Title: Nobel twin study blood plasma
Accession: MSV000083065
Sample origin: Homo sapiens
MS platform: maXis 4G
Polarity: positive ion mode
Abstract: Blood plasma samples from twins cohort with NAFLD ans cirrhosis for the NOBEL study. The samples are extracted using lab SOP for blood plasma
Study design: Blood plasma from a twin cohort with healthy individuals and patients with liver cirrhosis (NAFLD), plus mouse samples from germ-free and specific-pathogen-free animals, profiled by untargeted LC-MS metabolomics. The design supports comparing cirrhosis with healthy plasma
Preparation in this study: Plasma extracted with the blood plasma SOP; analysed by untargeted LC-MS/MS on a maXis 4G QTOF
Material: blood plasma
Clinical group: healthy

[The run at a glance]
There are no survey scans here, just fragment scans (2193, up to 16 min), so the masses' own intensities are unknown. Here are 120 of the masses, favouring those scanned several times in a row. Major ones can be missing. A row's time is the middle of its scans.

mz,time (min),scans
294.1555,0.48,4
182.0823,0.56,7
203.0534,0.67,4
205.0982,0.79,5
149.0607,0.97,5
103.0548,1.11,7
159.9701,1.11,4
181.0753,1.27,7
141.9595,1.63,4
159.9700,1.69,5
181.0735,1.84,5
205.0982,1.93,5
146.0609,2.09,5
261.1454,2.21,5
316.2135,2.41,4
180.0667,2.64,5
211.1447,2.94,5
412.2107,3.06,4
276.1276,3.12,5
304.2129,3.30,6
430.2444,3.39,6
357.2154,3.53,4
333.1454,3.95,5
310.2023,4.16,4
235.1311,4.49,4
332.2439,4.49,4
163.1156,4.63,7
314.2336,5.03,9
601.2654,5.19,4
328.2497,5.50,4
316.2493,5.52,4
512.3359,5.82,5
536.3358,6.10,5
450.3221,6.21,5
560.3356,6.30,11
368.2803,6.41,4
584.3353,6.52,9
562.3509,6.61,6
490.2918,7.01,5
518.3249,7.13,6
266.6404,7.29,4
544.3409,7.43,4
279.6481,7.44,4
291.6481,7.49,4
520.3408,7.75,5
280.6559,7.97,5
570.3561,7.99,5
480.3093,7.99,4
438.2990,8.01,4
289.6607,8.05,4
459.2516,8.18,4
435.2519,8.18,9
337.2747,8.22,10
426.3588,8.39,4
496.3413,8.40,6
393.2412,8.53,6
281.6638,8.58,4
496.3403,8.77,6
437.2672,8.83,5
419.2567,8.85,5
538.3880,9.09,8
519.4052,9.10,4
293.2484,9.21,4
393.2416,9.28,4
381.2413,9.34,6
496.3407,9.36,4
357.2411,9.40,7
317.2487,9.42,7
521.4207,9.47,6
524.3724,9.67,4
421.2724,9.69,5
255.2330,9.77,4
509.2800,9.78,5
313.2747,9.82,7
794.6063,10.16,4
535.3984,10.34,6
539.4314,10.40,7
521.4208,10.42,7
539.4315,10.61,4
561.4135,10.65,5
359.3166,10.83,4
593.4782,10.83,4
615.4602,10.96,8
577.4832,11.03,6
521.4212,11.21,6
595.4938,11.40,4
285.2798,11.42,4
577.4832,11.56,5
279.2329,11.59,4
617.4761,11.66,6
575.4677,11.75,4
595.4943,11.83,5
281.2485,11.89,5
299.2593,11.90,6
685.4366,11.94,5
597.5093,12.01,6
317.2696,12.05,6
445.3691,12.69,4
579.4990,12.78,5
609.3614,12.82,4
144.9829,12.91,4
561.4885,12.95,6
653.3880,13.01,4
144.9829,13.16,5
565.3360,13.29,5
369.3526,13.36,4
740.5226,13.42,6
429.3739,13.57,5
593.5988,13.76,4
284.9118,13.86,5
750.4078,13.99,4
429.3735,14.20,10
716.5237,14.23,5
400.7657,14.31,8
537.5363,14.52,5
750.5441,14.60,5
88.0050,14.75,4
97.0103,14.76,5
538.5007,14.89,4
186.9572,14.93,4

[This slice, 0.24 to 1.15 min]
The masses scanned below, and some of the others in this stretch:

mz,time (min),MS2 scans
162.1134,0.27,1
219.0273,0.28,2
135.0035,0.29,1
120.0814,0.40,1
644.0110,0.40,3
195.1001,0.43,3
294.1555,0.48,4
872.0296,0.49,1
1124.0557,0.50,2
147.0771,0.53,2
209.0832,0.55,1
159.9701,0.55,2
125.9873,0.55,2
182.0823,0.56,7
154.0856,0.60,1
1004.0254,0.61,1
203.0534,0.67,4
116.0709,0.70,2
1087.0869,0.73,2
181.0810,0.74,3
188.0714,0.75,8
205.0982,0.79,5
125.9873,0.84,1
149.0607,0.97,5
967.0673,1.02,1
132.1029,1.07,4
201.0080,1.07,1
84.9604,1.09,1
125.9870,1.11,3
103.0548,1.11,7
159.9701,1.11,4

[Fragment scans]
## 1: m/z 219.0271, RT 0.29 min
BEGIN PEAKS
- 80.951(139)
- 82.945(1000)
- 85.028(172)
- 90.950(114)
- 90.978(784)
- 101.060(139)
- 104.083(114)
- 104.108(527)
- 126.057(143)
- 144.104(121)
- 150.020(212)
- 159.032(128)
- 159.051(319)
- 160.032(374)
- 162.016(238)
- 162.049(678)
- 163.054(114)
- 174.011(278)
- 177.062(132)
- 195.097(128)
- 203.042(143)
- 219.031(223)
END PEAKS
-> Fragments with one fitting formula: 85.028 C4H5O2+.

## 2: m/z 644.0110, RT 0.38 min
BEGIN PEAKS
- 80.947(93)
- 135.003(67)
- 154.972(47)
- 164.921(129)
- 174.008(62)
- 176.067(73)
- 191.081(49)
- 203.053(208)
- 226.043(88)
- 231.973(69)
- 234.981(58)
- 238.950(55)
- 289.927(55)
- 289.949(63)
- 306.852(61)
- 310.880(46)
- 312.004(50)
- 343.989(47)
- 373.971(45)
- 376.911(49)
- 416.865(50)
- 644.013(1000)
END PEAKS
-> Likely inorganic or metal-containing ion.

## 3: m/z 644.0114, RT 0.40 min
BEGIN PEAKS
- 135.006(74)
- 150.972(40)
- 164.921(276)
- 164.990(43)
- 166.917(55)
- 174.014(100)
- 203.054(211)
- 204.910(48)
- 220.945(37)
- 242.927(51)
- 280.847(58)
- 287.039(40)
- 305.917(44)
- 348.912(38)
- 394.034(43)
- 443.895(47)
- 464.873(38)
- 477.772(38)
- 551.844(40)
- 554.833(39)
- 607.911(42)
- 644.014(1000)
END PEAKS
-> Likely inorganic or metal-containing ion.

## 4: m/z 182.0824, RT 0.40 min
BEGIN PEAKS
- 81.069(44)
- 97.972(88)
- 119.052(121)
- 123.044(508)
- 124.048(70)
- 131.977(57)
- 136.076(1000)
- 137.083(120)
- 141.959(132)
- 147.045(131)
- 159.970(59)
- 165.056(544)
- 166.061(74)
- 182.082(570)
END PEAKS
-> Neutral losses: NH3 to 165.056, H2O + NH3 to 147.045, CH2O2 to 136.076. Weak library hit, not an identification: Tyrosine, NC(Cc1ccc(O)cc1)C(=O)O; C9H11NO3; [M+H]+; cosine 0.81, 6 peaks.

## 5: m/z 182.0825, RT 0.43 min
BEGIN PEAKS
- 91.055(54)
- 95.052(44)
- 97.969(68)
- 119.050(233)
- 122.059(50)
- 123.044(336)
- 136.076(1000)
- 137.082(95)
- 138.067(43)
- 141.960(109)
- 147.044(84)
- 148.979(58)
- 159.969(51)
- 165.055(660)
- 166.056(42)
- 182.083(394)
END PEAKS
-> Likely Tyrosine, NC(Cc1ccc(O)cc1)C(=O)O (C9H11NO3, [M+H]+). Likely class: Carboxylic acids and derivatives.
Fragment ions: 91.055 C7H7+ benzyl/tropylium; 119.050 C8H7O+ (loss of CH5NO2); 123.044 C7H7O2+ (loss of C2H5NO); 136.076 C8H10NO+ tyrosine immonium; 147.044 C9H7O2+ (loss of H2O + NH3); 165.055 C9H9O3+ (loss of NH3); 182.083 C9H12NO3+ precursor
Chance of each structure for C9H11NO3 [M+H]+: Tyrosine, NC(Cc1ccc(O)cc1)C(=O)O (0.88); other (0.12)

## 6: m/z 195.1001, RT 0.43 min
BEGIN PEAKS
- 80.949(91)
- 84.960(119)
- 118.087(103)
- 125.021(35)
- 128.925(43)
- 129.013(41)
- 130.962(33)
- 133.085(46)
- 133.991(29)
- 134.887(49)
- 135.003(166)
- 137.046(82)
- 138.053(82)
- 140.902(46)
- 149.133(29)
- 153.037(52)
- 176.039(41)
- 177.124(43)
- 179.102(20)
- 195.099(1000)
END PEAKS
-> Tentative composition C9H16NaO3+. This scan alone may not settle the call.

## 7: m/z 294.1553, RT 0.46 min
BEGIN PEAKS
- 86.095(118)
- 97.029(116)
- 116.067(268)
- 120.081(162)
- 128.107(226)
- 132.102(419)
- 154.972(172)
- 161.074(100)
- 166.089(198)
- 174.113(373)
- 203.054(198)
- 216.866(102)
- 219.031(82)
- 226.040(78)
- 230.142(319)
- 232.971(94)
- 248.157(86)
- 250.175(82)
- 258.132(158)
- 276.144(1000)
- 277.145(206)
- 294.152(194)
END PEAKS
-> Ion formula C12H24NO7+; adduct and structure open.

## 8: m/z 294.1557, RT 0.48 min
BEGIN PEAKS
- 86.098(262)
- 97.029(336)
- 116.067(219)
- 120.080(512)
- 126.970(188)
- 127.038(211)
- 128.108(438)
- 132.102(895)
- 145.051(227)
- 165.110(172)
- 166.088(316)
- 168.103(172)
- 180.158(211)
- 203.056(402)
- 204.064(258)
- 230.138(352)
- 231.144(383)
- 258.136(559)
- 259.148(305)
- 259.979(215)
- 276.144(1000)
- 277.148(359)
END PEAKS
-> Ion formula C12H24NO7+; adduct and structure open. This scan alone may not settle the call.

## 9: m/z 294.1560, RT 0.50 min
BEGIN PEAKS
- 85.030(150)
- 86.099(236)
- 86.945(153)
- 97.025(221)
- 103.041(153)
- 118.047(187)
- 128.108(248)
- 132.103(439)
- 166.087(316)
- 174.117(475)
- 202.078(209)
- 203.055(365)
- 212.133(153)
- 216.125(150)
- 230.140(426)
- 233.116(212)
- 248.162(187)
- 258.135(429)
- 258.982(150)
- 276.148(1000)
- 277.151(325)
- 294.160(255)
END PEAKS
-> Ion C12H24NO7+, likely [M+H]+ of C12H23NO7; structure open.

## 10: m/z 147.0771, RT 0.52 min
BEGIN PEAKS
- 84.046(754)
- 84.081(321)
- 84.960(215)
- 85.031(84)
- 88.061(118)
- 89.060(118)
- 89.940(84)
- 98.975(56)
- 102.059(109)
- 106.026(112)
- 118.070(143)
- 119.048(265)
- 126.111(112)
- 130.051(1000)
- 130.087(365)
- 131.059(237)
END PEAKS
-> Ion formula C5H11N2O3+; adduct and structure open. This scan alone may not settle the call.

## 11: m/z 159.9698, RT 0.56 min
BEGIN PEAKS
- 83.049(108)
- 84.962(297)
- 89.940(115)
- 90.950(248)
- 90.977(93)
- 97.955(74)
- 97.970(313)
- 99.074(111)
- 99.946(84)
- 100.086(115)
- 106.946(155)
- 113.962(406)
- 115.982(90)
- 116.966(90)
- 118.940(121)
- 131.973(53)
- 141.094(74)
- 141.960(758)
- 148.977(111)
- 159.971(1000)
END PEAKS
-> Likely inorganic or metal-containing ion.

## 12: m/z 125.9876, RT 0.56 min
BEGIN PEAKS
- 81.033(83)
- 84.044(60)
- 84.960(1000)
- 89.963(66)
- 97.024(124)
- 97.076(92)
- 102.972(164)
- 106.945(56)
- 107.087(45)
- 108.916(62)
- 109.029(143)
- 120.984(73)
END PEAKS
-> Reads as calcium adduct ion (CaC3H4NO2+).

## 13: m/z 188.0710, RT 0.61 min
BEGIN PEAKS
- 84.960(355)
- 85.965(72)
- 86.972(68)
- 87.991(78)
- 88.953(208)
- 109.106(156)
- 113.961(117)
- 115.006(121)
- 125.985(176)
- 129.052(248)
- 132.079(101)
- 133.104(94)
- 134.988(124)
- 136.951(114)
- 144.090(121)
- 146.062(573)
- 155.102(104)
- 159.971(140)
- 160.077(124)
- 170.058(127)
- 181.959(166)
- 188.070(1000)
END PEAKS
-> Ion formula C11H10NO2+; adduct and structure open. Some main peaks are unassigned, so the spectrum may be mixed.

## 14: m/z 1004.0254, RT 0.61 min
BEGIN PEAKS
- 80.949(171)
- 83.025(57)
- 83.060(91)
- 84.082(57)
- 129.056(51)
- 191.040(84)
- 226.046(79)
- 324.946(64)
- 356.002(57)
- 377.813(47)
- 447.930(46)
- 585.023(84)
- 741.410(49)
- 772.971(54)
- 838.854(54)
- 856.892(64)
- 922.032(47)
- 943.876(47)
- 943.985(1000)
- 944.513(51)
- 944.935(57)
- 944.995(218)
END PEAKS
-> Fragments with one fitting formula: 129.056 C6H9O3+, 84.082 C5H10N+, 83.060 C4H7N2+, 83.025 C3H3N2O+.

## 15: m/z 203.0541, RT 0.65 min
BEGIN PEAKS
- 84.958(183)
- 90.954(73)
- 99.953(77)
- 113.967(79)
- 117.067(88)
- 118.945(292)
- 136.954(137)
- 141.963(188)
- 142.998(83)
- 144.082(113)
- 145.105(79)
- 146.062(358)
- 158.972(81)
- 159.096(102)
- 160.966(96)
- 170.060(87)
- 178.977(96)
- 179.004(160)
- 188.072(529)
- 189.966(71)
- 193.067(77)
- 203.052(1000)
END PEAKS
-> Tentative composition C12H11OS+. Possibly formed in the source. Some main peaks are unassigned, so the spectrum may be mixed.

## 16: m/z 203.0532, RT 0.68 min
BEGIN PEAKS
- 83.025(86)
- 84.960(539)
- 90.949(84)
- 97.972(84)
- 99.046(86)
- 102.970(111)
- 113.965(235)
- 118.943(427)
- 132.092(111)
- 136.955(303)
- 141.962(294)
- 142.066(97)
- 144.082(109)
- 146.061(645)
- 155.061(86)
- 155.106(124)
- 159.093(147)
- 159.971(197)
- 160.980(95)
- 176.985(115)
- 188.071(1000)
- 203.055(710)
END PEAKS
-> Tentative composition C12H11OS+. Possibly formed in the source. Some main peaks are unassigned, so the spectrum may be mixed.

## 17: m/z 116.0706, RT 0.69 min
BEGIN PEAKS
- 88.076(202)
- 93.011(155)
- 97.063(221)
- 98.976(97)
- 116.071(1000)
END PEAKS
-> Ion C5H10NO2+, likely [M+H]+ of C5H9NO2; structure open.

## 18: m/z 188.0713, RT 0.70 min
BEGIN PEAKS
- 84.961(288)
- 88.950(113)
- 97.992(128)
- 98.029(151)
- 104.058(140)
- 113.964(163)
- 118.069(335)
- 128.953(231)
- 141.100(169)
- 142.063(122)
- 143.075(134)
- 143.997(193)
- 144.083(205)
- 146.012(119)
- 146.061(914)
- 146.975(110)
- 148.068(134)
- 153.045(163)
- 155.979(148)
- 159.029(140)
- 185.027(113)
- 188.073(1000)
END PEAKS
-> Tentative composition C11H10NO2+. Some main peaks are unassigned, so the spectrum may be mixed.

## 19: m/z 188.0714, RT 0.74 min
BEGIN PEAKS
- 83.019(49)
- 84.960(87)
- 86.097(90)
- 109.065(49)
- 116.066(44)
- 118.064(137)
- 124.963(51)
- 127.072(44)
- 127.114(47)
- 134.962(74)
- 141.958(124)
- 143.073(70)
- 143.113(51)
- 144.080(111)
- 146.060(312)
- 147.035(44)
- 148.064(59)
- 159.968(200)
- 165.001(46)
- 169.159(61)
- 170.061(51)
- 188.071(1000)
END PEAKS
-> Ion formula C11H10NO2+; adduct and structure open.

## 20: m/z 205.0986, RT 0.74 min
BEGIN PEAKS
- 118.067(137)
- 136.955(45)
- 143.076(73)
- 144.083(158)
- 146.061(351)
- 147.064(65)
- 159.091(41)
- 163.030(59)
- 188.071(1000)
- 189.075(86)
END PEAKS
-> Ion C11H13N2O2+, likely [M+H]+ of C11H12N2O2; structure open. This scan alone may not settle the call.
Fragment ions: 146.061 C9H8NO+ (loss of C2H5NO); 188.071 C11H10NO2+ (loss of NH3)
Chance of each structure for C11H12N2O2 [M+H]+: Tryptophan, NC(Cc1c[nH]c2ccccc12)C(=O)O (0.32); 2-(1H-indol-3-ylmethylamino)acetic acid, O=C(O)CNCc1c[nH]c2ccccc12 (0.04); other (0.64)

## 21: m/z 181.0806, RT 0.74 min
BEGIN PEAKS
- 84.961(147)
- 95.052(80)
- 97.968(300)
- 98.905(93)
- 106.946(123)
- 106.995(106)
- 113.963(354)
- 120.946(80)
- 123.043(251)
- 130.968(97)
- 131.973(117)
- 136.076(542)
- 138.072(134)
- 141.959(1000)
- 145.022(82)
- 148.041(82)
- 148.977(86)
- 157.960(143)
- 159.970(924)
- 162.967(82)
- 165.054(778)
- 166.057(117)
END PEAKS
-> Unknown.

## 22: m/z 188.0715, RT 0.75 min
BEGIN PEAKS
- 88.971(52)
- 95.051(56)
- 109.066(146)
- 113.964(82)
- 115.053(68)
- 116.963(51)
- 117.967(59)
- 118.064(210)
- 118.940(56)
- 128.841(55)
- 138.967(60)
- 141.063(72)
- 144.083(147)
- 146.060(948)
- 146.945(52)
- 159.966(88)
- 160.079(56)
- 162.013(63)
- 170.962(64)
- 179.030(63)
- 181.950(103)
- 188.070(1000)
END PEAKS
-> Comes out with scan 20, and together they fit one molecule, C11H12N2O2, as [M+H]+ there and [M+H-NH3]+ here. The ion is then C11H10NO2+.
Fragment ions: 146.060 C9H8NO+ (loss of C2H2O); 188.070 C11H10NO2+ precursor

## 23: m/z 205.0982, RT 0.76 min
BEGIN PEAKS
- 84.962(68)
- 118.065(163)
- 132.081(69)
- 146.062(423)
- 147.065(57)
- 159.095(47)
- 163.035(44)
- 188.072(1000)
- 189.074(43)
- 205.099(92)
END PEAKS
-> Ion C11H13N2O2+, likely [M+H]+ of C11H12N2O2; structure open. This scan alone may not settle the call.
Fragment ions: 118.065 C8H8N+ (loss of C3H5NO2); 132.081 C9H10N+ (loss of C2H3NO2); 146.062 C9H8NO+ (loss of C2H5NO); 188.072 C11H10NO2+ (loss of NH3); 205.099 C11H13N2O2+ precursor
Chance of each structure for C11H12N2O2 [M+H]+: Tryptophan, NC(Cc1c[nH]c2ccccc12)C(=O)O (0.32); 2-(1H-indol-3-ylmethylamino)acetic acid, O=C(O)CNCc1c[nH]c2ccccc12 (0.04); other (0.64)

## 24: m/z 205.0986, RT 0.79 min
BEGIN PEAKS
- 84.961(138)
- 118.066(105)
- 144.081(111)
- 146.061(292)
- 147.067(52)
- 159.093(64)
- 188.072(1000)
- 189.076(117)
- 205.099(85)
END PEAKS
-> Likely Tryptophan, NC(Cc1c[nH]c2ccccc12)C(=O)O (C11H12N2O2, [M+H]+). Likely class: Indoles and derivatives.
Fragment ions: 118.066 C8H8N+ (*c1c[nH]c2ccccc12); 144.081 C10H10N+ (loss of CH3NO2); 146.061 C9H8NO+ (loss of C2H5NO); 159.093 C10H11N2+ tryptophan immonium; 188.072 C11H10NO2+ (loss of NH3); 205.099 C11H13N2O2+ precursor
Chance of each structure for C11H12N2O2 [M+H]+: Tryptophan, NC(Cc1c[nH]c2ccccc12)C(=O)O (0.82); other (0.18)

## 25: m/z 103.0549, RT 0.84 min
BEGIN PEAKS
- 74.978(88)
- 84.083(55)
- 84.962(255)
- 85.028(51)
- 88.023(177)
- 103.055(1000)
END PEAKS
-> Tentative composition C8H7+. This scan alone may not settle the call.

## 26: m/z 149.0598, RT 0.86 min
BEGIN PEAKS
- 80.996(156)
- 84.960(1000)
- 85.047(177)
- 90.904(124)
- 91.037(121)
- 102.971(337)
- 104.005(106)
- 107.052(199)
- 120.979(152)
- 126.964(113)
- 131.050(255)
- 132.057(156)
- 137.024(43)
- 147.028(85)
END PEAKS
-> Ion formula C9H9O2+; adduct and structure open. Some main peaks are unassigned, so the spectrum may be mixed.

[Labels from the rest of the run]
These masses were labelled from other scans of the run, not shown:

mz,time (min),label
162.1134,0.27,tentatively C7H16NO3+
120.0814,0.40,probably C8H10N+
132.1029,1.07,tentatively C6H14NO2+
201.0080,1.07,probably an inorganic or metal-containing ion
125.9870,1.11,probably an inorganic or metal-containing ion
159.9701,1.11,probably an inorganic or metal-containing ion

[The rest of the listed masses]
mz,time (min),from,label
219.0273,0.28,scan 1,unlabelled
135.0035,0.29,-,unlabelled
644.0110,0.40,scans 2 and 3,probably an inorganic or metal-containing ion
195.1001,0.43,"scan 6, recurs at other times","tentatively C9H16NaO3+ (perhaps background, or a peak's tail)"
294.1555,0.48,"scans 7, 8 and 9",probably C12H23NO7 [M+H]+
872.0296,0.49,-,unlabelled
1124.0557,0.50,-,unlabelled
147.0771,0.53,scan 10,probably C5H11N2O3+
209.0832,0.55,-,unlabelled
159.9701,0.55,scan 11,probably an inorganic or metal-containing ion
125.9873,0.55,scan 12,probably a calcium adduct ion
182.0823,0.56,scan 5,"likely Tyrosine, C9H11NO3 [M+H]+"
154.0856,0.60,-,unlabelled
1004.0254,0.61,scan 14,unlabelled
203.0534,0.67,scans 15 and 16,tentatively C12H11OS+ (the spectrum may be mixed)
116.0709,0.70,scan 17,probably C5H9NO2 [M+H]+
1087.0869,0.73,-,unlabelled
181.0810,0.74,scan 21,unlabelled
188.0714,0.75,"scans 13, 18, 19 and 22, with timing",probably [M+H-NH3]+ of the molecule that gives 205.0982 (likely Tryptophan)
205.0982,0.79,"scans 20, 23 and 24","likely Tryptophan, C11H12N2O2 [M+H]+"
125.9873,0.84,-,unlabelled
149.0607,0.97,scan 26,probably C9H9O2+ (the spectrum may be mixed)
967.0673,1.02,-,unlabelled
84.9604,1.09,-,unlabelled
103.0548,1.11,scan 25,tentatively C8H7+

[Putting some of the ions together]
- At 0.79 min, 2 masses probably come from one molecule, likely Tryptophan (C11H12N2O2): 205.0982 [M+H]+ and 188.0714 [M+H-NH3]+.